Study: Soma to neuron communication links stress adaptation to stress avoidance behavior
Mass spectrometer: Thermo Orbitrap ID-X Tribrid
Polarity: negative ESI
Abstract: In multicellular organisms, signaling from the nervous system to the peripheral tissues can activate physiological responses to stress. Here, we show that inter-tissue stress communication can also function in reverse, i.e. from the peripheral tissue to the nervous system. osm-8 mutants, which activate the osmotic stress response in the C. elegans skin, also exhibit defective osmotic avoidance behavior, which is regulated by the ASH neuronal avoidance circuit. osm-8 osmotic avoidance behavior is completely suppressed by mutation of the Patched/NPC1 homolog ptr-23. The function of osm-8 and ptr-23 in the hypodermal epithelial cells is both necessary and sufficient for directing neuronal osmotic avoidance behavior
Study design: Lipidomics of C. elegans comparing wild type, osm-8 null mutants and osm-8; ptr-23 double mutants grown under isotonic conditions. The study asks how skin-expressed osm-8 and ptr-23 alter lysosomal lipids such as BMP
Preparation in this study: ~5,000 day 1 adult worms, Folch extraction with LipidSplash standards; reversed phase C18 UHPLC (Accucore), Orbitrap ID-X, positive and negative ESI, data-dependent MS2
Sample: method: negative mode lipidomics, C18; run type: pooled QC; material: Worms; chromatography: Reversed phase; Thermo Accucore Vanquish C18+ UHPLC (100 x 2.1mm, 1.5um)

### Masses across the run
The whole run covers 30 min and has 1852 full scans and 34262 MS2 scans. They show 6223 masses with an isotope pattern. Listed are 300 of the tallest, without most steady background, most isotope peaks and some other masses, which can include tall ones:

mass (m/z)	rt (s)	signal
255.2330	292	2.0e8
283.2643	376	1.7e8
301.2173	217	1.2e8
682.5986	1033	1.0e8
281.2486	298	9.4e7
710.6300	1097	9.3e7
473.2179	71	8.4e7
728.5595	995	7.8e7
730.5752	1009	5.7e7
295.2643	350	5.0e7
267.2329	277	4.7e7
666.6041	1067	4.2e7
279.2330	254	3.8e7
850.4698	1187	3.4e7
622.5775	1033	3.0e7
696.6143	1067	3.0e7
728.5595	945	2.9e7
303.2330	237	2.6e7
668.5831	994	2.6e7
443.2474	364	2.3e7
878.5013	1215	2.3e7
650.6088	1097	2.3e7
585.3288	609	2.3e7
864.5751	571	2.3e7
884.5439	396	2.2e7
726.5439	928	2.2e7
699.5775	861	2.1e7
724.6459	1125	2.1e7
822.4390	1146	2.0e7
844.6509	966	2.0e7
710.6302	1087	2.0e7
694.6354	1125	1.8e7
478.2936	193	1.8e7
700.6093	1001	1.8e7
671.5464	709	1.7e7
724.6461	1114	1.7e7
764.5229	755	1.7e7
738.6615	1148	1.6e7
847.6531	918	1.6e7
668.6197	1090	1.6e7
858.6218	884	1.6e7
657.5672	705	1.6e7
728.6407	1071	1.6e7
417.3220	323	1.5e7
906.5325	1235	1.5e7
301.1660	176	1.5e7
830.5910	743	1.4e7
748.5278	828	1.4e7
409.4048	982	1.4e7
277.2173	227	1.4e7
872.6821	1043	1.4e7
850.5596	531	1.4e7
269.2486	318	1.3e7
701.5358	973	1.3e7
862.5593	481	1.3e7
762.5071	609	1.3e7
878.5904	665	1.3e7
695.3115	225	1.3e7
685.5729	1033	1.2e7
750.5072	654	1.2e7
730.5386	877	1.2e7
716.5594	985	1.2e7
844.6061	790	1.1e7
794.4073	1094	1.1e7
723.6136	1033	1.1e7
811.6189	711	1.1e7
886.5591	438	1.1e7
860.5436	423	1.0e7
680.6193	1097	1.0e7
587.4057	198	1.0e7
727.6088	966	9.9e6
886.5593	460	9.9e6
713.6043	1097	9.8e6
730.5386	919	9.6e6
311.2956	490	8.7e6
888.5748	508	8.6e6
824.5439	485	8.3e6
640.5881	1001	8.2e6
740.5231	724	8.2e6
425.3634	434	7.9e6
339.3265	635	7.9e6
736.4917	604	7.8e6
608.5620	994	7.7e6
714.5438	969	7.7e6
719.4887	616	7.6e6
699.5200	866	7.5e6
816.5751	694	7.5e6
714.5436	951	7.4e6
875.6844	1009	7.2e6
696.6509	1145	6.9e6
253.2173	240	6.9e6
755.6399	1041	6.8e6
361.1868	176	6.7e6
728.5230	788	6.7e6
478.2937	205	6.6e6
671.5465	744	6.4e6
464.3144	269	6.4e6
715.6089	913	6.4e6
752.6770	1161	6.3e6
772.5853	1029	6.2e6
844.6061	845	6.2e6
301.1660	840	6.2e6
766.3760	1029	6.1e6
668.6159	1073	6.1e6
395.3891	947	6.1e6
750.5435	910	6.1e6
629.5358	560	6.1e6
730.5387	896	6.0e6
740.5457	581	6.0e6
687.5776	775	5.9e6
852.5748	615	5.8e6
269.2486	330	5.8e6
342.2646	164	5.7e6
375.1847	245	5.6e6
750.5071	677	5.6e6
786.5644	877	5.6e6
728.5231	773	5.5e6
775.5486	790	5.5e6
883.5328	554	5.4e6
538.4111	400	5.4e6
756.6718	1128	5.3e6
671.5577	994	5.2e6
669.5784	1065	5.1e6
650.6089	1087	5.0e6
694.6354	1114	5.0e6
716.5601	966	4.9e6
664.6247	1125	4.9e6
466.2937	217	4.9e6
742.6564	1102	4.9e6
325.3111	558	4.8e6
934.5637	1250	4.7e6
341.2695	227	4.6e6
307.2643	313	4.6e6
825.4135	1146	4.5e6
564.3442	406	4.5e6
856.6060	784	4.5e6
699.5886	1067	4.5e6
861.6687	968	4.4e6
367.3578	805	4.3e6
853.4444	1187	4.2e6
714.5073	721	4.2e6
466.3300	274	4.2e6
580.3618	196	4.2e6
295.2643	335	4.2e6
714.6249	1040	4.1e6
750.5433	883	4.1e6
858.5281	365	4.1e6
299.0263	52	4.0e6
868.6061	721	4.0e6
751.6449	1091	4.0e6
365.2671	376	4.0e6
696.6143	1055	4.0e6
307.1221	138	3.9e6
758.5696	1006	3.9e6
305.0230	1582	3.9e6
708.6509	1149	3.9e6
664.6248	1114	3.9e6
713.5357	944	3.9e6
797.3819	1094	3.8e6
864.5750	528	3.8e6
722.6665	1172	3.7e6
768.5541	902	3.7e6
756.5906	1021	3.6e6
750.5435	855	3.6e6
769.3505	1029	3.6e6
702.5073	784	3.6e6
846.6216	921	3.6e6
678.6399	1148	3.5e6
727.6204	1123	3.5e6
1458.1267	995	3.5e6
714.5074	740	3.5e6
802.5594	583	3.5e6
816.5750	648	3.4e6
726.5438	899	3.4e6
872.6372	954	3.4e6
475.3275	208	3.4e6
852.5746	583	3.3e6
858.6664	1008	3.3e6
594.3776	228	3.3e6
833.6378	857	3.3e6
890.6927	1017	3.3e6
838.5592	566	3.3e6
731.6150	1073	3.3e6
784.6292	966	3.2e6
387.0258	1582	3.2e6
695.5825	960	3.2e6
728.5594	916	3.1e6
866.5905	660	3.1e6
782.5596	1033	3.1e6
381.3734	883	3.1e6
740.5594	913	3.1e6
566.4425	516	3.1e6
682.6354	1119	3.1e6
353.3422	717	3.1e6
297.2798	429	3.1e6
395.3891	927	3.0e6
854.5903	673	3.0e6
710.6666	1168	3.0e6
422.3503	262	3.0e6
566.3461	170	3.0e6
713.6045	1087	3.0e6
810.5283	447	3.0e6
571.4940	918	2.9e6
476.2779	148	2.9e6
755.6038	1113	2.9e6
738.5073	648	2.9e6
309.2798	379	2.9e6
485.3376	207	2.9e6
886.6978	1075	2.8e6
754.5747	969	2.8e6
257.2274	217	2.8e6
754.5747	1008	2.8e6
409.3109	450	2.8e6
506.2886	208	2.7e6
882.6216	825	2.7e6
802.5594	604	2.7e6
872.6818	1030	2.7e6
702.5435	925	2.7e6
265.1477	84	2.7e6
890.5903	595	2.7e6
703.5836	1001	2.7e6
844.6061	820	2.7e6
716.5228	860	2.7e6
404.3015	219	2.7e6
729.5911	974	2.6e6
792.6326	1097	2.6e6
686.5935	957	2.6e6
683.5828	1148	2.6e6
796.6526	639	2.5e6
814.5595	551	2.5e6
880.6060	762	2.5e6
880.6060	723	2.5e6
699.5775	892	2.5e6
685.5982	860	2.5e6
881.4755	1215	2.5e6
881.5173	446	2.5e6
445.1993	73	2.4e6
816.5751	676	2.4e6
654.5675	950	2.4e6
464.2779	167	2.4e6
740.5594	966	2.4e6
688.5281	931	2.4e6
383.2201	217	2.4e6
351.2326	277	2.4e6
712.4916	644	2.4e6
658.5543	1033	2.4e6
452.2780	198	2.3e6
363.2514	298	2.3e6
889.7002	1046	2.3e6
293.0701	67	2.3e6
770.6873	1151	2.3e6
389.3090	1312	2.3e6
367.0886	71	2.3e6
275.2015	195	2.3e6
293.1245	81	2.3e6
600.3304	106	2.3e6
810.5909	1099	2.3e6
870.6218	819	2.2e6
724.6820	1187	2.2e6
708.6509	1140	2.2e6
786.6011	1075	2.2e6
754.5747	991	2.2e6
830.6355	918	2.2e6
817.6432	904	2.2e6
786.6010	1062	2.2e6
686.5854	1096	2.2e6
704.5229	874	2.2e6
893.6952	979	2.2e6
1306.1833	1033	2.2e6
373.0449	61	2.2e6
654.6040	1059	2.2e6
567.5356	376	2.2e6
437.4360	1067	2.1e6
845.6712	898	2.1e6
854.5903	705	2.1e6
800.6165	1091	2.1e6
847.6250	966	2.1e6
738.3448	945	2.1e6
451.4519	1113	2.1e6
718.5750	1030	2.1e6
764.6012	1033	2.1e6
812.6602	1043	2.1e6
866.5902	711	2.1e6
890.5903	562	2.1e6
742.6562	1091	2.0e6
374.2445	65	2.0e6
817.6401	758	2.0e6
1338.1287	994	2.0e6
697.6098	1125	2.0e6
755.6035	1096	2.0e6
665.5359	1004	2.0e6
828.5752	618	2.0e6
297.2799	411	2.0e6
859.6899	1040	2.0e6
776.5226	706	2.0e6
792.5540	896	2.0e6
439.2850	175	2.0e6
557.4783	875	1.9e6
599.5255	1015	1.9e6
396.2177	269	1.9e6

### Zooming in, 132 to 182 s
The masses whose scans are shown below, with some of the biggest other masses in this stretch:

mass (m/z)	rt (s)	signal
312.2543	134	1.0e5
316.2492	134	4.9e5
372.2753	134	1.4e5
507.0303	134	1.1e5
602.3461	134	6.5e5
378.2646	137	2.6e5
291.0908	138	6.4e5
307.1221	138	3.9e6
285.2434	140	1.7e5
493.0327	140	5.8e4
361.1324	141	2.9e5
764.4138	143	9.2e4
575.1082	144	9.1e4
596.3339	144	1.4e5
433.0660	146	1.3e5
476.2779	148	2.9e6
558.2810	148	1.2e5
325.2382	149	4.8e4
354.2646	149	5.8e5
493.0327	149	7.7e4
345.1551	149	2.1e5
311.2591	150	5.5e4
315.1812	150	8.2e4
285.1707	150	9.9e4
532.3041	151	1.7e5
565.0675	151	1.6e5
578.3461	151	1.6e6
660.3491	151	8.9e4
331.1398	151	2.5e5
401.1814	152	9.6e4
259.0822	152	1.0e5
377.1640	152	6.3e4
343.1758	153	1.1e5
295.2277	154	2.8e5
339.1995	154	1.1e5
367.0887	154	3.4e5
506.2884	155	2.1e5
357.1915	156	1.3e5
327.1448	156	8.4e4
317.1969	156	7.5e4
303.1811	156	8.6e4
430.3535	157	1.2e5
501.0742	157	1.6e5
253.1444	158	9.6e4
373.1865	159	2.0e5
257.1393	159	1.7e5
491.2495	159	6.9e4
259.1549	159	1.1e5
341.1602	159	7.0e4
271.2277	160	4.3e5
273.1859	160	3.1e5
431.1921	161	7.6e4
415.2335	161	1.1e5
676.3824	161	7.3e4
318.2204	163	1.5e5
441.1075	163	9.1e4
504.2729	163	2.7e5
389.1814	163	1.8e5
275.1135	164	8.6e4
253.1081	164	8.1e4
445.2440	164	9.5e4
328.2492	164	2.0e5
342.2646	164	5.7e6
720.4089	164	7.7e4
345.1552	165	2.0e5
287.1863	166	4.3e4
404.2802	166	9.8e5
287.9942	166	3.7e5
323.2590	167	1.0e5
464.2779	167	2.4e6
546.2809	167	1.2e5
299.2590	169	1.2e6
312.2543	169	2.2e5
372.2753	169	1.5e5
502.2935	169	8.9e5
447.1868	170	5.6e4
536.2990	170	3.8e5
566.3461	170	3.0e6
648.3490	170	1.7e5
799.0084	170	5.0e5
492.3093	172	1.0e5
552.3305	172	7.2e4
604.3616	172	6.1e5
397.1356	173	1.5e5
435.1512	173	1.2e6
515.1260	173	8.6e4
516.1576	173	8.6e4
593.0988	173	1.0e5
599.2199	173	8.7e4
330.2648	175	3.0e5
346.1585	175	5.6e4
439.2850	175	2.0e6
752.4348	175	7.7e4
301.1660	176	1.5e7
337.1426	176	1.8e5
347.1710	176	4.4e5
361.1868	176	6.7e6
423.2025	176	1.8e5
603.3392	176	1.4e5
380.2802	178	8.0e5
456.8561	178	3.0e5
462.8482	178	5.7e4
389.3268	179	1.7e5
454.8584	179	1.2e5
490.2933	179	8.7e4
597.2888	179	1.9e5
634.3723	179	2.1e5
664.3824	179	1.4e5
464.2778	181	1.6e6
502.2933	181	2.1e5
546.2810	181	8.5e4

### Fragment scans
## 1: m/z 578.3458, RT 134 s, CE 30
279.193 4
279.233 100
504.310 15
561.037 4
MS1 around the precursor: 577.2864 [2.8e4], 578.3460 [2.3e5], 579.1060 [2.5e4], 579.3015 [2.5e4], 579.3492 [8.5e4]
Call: Likely the lipid LPC 18:2 (C26H50NO7P, [M+CH3COO]-).
Annotated peaks: m/z 279.233 C18H31O2- | m/z 504.310 C25H47NO7P-

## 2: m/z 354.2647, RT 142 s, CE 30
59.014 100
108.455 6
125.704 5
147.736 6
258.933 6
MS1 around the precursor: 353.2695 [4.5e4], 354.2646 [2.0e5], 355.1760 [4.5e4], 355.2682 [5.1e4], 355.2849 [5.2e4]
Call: Composition C20H36NO4-; not identified further. This scan alone may not settle the call.
Annotated peaks: m/z 59.014 C2H3O2-

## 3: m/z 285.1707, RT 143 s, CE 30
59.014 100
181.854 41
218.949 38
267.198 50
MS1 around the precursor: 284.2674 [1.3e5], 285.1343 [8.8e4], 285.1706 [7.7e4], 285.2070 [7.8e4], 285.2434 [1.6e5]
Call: Tentative composition C15H25O5-. This scan alone may not settle the call. The spectrum may be mixed.

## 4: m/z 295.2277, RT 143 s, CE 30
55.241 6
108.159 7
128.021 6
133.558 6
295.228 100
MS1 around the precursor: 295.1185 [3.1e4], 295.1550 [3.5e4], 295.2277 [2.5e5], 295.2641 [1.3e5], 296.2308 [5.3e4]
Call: Tentative composition C18H31O3-. This scan alone may not settle the call.

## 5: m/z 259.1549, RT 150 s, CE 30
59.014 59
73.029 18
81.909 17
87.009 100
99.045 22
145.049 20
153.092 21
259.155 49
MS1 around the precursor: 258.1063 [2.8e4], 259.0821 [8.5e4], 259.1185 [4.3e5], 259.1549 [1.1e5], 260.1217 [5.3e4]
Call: Composition C13H23O5-; not identified further.
Annotated peaks: m/z 59.014 C2H3O2- | m/z 73.029 C3H5O2- | m/z 87.009 C3H3O3- | m/z 99.045 C5H7O2- | m/z 153.092 C9H13O2- | m/z 259.155 precursor

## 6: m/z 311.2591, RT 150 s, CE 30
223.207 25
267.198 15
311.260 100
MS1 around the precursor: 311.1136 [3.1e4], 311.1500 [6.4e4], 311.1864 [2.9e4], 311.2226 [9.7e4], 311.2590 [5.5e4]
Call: Composition C19H35O3-; not identified further.
Annotated peaks: m/z 223.207 C15H27O- | m/z 311.260 precursor

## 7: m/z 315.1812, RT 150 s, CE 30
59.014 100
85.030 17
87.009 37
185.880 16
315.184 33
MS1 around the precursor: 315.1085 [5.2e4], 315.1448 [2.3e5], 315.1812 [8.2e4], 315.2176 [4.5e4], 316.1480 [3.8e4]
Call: Composition C16H27O6-; not identified further.
Annotated peaks: m/z 59.014 C2H3O2- | m/z 85.030 C4H5O2- | m/z 87.009 C3H3O3- | m/z 315.184 precursor

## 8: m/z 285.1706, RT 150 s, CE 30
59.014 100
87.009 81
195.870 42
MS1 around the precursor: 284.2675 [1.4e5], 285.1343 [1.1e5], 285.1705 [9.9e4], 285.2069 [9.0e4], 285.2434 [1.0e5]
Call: Composition C15H25O5-; not identified further.
Annotated peaks: m/z 59.014 C2H3O2- | m/z 87.009 C3H3O3-

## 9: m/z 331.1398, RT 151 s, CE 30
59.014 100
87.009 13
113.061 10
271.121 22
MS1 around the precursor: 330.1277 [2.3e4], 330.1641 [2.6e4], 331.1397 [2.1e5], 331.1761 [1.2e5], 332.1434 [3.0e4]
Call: Composition C15H23O8-; not identified further.
Annotated peaks: m/z 59.014 C2H3O2- | m/z 87.009 C3H3O3- | m/z 113.061 C6H9O2-

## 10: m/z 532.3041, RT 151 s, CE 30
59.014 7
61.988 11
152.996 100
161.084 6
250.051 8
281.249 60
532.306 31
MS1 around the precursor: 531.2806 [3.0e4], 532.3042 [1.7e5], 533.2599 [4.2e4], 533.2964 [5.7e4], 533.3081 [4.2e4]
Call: Tentative composition C26H47NO8P-. Class: Glycerophospholipids.
Annotated peaks: m/z 59.014 C2H3O2- | m/z 152.996 C3H6O5P- | m/z 281.249 C18H33O2- | m/z 532.306 precursor

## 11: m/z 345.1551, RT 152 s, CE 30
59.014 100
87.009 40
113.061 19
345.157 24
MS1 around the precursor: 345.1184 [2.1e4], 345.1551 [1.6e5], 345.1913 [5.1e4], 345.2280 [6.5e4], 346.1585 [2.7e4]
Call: Composition C16H25O8-; not identified further.
Annotated peaks: m/z 59.014 C2H3O2- | m/z 87.009 C3H3O3- | m/z 113.061 C6H9O2- | m/z 345.157 precursor

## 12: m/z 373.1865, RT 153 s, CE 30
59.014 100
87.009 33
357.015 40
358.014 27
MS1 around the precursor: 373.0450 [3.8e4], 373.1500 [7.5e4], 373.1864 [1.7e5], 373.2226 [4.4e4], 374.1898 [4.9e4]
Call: Composition C18H29O8-; not identified further.
Annotated peaks: m/z 59.014 C2H3O2- | m/z 87.009 C3H3O3-

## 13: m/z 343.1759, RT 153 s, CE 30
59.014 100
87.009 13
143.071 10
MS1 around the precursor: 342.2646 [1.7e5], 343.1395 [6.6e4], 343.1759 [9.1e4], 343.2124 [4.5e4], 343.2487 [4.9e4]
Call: Composition C17H27O7-; not identified further.
Annotated peaks: m/z 59.014 C2H3O2- | m/z 87.009 C3H3O3- | m/z 143.071 C7H11O3-

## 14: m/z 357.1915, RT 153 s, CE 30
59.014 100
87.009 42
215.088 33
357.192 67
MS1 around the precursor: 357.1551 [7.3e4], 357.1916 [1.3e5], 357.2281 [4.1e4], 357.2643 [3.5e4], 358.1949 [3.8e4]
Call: Composition C18H29O7-; not identified further.
Annotated peaks: m/z 59.014 C2H3O2- | m/z 87.009 C3H3O3- | m/z 357.192 precursor

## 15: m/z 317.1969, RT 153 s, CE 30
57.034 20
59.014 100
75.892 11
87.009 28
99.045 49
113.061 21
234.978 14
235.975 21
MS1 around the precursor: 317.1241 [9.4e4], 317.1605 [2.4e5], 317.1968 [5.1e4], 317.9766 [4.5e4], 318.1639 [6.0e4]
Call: Composition C16H29O6-; not identified further.
Annotated peaks: m/z 57.034 C3H5O- | m/z 59.014 C2H3O2- | m/z 87.009 C3H3O3- | m/z 99.045 C5H7O2- | m/z 113.061 C6H9O2-

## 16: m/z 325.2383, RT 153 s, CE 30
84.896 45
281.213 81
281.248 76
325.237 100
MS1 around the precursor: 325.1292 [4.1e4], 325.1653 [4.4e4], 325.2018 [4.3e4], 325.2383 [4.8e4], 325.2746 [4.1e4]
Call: Composition C19H33O4-; not identified further.
Annotated peaks: m/z 281.213 C17H29O3- | m/z 281.248 C18H33O2- | m/z 325.237 precursor

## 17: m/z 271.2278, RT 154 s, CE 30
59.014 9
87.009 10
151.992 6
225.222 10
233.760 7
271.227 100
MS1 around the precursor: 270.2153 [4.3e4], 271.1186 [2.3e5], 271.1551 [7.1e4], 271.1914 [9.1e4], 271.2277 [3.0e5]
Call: Composition C16H31O3-; not identified further.
Annotated peaks: m/z 59.014 C2H3O2- | m/z 87.009 C3H3O3- | m/z 225.222 C15H29O- | m/z 271.227 precursor

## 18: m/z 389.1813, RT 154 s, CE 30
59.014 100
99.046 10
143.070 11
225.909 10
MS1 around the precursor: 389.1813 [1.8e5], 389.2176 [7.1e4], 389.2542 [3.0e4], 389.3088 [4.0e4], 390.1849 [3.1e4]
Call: Composition C18H29O9-; not identified further.
Annotated peaks: m/z 59.014 C2H3O2- | m/z 99.046 C5H7O2- | m/z 143.070 C7H11O3-

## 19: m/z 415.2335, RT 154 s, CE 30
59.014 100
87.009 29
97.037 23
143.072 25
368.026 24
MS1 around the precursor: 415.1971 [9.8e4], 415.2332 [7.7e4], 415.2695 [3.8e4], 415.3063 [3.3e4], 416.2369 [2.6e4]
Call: Composition C21H35O8-; not identified further.
Annotated peaks: m/z 59.014 C2H3O2- | m/z 87.009 C3H3O3- | m/z 143.072 C7H11O3-

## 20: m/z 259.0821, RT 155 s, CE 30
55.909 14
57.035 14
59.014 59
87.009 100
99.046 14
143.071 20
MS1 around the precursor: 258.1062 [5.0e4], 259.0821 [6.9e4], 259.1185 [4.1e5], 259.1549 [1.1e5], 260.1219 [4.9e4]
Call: Composition C11H15O7-; not identified further.
Annotated peaks: m/z 57.035 C3H5O- | m/z 59.014 C2H3O2- | m/z 87.009 C3H3O3- | m/z 99.046 C5H7O2- | m/z 143.071 C7H11O3-

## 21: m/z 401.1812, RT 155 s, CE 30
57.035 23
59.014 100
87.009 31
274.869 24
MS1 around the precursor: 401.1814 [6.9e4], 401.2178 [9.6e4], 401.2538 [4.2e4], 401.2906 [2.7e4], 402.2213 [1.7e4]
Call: Composition C19H29O9-; not identified further.
Annotated peaks: m/z 57.035 C3H5O- | m/z 59.014 C2H3O2- | m/z 87.009 C3H3O3-

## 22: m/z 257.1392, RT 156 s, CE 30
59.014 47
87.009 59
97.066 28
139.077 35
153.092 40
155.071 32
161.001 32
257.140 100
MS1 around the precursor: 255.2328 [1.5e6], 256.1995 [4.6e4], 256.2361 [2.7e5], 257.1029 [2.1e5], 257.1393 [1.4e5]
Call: Composition C13H21O5-; not identified further.
Annotated peaks: m/z 59.014 C2H3O2- | m/z 87.009 C3H3O3- | m/z 97.066 C6H9O- | m/z 139.077 C8H11O2- | m/z 153.092 C9H13O2- | m/z 155.071 C8H11O3- | m/z 257.140 precursor

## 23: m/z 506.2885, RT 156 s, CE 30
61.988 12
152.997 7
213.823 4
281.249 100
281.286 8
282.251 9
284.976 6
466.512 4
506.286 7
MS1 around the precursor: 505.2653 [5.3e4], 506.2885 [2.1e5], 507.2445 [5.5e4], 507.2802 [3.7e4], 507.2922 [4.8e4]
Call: Composition C24H45NO8P-; not identified further. Class: Glycerophospholipids.
Annotated peaks: m/z 281.249 C18H33O2- | m/z 281.286 C19H37O- | m/z 506.286 precursor

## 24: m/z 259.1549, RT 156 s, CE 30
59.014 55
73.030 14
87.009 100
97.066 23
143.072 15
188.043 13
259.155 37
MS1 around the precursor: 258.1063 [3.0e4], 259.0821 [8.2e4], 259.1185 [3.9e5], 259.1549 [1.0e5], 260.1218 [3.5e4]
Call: Composition C13H23O5-; not identified further.
Annotated peaks: m/z 59.014 C2H3O2- | m/z 73.030 C3H5O2- | m/z 87.009 C3H3O3- | m/z 97.066 C6H9O- | m/z 143.072 C7H11O3- | m/z 259.155 precursor

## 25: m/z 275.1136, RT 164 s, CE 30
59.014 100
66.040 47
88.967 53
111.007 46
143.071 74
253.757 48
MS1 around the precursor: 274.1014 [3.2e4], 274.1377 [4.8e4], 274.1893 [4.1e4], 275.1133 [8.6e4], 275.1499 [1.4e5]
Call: Tentative composition C12H19O7-. This scan alone may not settle the call. The spectrum may be mixed.

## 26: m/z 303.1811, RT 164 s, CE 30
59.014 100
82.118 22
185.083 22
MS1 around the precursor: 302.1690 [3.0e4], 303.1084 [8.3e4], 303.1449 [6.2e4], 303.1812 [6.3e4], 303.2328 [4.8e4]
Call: Composition C15H27O6-; not identified further.
Annotated peaks: m/z 59.014 C2H3O2- | m/z 185.083 C9H13O4-

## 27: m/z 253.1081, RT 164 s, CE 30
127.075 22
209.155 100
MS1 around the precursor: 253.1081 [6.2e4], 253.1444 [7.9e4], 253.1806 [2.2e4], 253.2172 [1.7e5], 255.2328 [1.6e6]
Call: Tentative composition C13H17O5-. Another ion of the same compound would help confirm this. The spectrum may be mixed.

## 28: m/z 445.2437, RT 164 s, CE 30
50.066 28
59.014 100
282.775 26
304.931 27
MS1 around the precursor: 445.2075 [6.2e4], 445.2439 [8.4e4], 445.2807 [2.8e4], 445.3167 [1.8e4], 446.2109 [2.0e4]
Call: Tentative composition C22H37O9-. This scan alone may not settle the call. The spectrum may be mixed.
Annotated peaks: m/z 59.014 C2H3O2-

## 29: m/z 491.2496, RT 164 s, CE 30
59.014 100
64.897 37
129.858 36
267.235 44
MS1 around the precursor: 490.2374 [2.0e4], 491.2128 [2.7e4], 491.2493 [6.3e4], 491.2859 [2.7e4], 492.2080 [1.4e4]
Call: Tentative composition C23H39O11-. This scan alone may not settle the call. The spectrum may be mixed.

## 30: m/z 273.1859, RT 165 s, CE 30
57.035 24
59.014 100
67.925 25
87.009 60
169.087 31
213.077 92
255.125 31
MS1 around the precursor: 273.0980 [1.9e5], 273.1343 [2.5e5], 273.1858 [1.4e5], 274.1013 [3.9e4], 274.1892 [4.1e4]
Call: Unassigned. The spectrum may be mixed.

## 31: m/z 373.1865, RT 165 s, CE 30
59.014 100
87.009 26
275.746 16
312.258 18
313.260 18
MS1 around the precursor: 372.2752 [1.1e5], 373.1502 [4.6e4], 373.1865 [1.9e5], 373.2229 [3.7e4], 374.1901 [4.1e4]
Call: Tentative composition C18H29O8-.
Annotated peaks: m/z 59.014 C2H3O2- | m/z 87.009 C3H3O3-

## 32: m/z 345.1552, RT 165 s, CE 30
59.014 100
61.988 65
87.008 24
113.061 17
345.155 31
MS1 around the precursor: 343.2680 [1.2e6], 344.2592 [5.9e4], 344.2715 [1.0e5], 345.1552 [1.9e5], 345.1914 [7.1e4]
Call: Tentative composition C16H25O8-.
Annotated peaks: m/z 59.014 C2H3O2- | m/z 87.008 C3H3O3- | m/z 113.061 C6H9O2- | m/z 345.155 precursor

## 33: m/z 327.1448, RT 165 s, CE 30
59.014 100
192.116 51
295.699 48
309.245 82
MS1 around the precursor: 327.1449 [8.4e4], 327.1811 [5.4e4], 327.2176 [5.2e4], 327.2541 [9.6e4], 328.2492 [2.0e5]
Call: Tentative composition C16H23O7-. The spectrum may be mixed.
Annotated peaks: m/z 59.014 C2H3O2- | m/z 192.116 C12H16O2-•

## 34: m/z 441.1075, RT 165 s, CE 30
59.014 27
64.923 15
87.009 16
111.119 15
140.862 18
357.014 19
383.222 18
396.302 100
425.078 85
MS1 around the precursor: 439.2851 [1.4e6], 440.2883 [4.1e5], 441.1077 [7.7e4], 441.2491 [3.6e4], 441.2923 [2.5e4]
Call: No confident match or formula. The spectrum may be mixed.

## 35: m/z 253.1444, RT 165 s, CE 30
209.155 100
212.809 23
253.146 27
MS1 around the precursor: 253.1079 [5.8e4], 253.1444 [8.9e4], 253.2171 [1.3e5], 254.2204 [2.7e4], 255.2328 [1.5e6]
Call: Ion C14H21O4-, likely [M-H]- of C14H22O4; structure open. This scan alone may not settle the call. The spectrum may be mixed.
Ranked candidates for C14H22O4 [M-H]-: C=C1C(=O)OC(CCCCCCCC)C1C(=O)O: 25% | not listed: 75%
Annotated peaks: m/z 209.155 C13H21O2- | m/z 253.146 precursor

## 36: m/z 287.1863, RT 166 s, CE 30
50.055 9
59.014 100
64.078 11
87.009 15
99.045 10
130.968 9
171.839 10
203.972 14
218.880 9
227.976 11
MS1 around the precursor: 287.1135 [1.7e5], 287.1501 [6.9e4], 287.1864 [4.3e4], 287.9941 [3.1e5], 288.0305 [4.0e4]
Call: Composition C15H27O5-; not identified further. This scan alone may not settle the call. The spectrum may be mixed.
Annotated peaks: m/z 59.014 C2H3O2- | m/z 87.009 C3H3O3- | m/z 99.045 C5H7O2-

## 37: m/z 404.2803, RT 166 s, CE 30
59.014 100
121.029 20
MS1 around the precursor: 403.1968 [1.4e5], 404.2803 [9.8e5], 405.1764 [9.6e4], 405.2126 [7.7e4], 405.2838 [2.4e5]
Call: Composition C24H38NO4-; not identified further.
Annotated peaks: m/z 59.014 C2H3O2- | m/z 121.029 C7H5O2-

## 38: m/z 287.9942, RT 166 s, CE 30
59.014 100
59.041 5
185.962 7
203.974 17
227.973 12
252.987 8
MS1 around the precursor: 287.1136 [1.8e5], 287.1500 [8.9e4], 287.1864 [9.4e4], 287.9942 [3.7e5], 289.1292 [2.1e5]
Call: Mass differences fit C2H4O2 to 227.973. Formula candidates: C8H8N3O5P2- 0.20.

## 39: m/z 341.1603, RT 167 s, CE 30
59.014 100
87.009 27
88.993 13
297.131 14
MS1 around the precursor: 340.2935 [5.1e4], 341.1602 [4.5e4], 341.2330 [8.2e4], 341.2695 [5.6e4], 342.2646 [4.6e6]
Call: Composition C17H25O7-; not identified further.
Annotated peaks: m/z 59.014 C2H3O2- | m/z 87.009 C3H3O3-

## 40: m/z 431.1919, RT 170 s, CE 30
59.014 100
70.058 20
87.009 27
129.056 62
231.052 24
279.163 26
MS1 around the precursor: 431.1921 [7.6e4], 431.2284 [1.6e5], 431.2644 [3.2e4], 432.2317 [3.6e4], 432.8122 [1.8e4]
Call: Composition C20H31O10-; not identified further.
Annotated peaks: m/z 59.014 C2H3O2- | m/z 87.009 C3H3O3- | m/z 129.056 C6H9O3- | m/z 231.052 C9H11O7-

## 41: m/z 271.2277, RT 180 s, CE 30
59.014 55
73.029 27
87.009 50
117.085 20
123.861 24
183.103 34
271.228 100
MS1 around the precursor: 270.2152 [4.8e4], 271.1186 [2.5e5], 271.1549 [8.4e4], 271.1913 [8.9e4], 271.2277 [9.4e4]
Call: Composition C16H31O3-; not identified further. This scan alone may not settle the call. The spectrum may be mixed.
Annotated peaks: m/z 59.014 C2H3O2- | m/z 73.029 C3H5O2- | m/z 87.009 C3H3O3- | m/z 271.228 precursor

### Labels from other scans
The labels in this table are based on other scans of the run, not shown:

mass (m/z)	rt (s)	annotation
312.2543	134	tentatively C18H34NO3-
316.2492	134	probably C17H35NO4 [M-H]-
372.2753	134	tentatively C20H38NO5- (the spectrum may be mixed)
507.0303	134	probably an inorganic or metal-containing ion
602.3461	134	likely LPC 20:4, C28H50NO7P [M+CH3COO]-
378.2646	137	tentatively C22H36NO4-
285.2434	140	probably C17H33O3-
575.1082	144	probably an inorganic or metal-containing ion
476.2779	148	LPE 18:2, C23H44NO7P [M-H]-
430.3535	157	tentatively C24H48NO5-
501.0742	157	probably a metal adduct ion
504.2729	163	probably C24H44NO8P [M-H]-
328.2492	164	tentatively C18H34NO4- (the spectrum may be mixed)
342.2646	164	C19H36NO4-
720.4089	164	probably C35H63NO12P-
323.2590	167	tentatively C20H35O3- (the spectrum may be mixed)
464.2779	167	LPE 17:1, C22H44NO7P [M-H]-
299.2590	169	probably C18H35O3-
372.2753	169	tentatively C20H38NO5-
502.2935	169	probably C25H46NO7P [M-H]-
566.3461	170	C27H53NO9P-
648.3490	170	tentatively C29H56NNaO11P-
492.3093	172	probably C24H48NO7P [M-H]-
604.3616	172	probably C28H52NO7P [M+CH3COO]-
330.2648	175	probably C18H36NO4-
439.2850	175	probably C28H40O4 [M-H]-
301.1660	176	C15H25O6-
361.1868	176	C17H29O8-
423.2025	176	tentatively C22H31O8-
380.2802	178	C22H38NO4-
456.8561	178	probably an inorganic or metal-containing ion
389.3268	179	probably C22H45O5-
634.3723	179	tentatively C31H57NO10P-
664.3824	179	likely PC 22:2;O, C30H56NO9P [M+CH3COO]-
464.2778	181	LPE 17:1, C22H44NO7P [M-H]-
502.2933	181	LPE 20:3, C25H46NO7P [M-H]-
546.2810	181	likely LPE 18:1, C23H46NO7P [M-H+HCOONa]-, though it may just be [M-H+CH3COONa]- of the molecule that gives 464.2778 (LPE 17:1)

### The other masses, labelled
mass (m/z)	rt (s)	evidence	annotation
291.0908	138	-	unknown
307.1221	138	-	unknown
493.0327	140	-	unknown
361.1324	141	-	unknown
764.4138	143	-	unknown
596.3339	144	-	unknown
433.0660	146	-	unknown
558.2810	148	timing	probably [M-H+CH3COONa]- of the molecule that gives 476.2779 (LPE 18:2)
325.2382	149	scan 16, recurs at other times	C19H33O4- (perhaps background, or a peak's tail)
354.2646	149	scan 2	probably C20H36NO4-
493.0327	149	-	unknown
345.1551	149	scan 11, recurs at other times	C16H25O8- (perhaps background, or a peak's tail)
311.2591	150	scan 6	C19H35O3-
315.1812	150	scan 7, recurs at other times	C16H27O6- (perhaps background, or a peak's tail)
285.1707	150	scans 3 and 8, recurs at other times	tentatively C15H25O5- (the spectrum may be mixed) (perhaps background, or a peak's tail)
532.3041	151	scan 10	tentatively C26H47NO8P-
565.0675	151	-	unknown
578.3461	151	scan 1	likely LPC 18:2, C26H50NO7P [M+CH3COO]-
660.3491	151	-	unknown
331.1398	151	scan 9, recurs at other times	C15H23O8- (perhaps background, or a peak's tail)
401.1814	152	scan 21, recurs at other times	C19H29O9- (perhaps background, or a peak's tail)
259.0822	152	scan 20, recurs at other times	C11H15O7- (perhaps background, or a peak's tail)
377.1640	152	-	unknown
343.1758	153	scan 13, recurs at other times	C17H27O7- (perhaps background, or a peak's tail)
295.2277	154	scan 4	tentatively C18H31O3-
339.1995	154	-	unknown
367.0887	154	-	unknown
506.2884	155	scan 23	C24H45NO8P-
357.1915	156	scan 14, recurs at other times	C18H29O7- (perhaps background, or a peak's tail)
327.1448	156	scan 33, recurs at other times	tentatively C16H23O7- (the spectrum may be mixed) (perhaps background, or a peak's tail)
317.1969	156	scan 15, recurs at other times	C16H29O6- (perhaps background, or a peak's tail)
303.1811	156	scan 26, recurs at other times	C15H27O6- (perhaps background, or a peak's tail)
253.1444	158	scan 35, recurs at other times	probably C14H22O4 [M-H]- (the spectrum may be mixed) (perhaps background, or a peak's tail)
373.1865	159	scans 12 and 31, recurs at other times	C18H29O8- (perhaps background, or a peak's tail)
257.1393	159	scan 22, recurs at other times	C13H21O5- (perhaps background, or a peak's tail)
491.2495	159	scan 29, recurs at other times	tentatively C23H39O11- (the spectrum may be mixed) (perhaps background, or a peak's tail)
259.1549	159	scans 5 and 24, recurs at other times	C13H23O5- (perhaps background, or a peak's tail)
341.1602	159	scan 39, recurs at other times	C17H25O7- (perhaps background, or a peak's tail)
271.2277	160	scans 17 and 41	C16H31O3-
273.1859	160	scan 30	unknown
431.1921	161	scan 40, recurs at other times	C20H31O10- (perhaps background, or a peak's tail)
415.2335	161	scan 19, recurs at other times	C21H35O8- (perhaps background, or a peak's tail)
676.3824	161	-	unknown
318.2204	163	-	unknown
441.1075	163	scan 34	unknown
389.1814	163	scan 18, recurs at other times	C18H29O9- (perhaps background, or a peak's tail)
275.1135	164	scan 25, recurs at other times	tentatively C12H19O7- (the spectrum may be mixed) (perhaps background, or a peak's tail)
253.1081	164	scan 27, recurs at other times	tentatively C13H17O5- (the spectrum may be mixed) (perhaps background, or a peak's tail)
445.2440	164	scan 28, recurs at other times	tentatively C22H37O9- (the spectrum may be mixed) (perhaps background, or a peak's tail)
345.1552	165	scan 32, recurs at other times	tentatively C16H25O8- (perhaps background, or a peak's tail)
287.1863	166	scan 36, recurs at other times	probably C15H27O5- (the spectrum may be mixed) (perhaps background, or a peak's tail)
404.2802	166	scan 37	C24H38NO4-
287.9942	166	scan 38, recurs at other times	unknown (perhaps background, or a peak's tail)
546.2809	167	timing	probably [M-H+CH3COONa]- of the molecule that gives 464.2779 (LPE 17:1)
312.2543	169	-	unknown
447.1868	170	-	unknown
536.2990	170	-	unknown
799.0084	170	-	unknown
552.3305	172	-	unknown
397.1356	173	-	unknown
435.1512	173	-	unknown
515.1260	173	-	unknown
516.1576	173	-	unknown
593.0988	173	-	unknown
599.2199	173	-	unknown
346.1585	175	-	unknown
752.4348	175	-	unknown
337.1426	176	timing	probably [M+Cl]- of the molecule that gives 301.1660 (C15H26O6)
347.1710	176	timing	probably [M+HCOO]- of the molecule that gives 301.1660 (C15H26O6)
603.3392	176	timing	probably [2M-H]- of the molecule that gives 301.1660 (C15H26O6)
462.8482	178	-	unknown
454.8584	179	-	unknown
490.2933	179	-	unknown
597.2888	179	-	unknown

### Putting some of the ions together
- At 148 s, 2 masses probably come from one molecule, LPE 18:2 (C23H44NO7P): 476.2779 [M-H]- and 558.2810 [M-H+CH3COONa]-.
- At 167 s, 2 masses probably come from one molecule, LPE 17:1 (C22H44NO7P): 464.2779 [M-H]- and 546.2809 [M-H+CH3COONa]-.
- At 176 s, 4 masses probably come from one molecule, C15H26O6: 301.1660 [M-H]-, 347.1710 [M+HCOO]-, 337.1426 [M+Cl]- and 603.3392 [2M-H]-.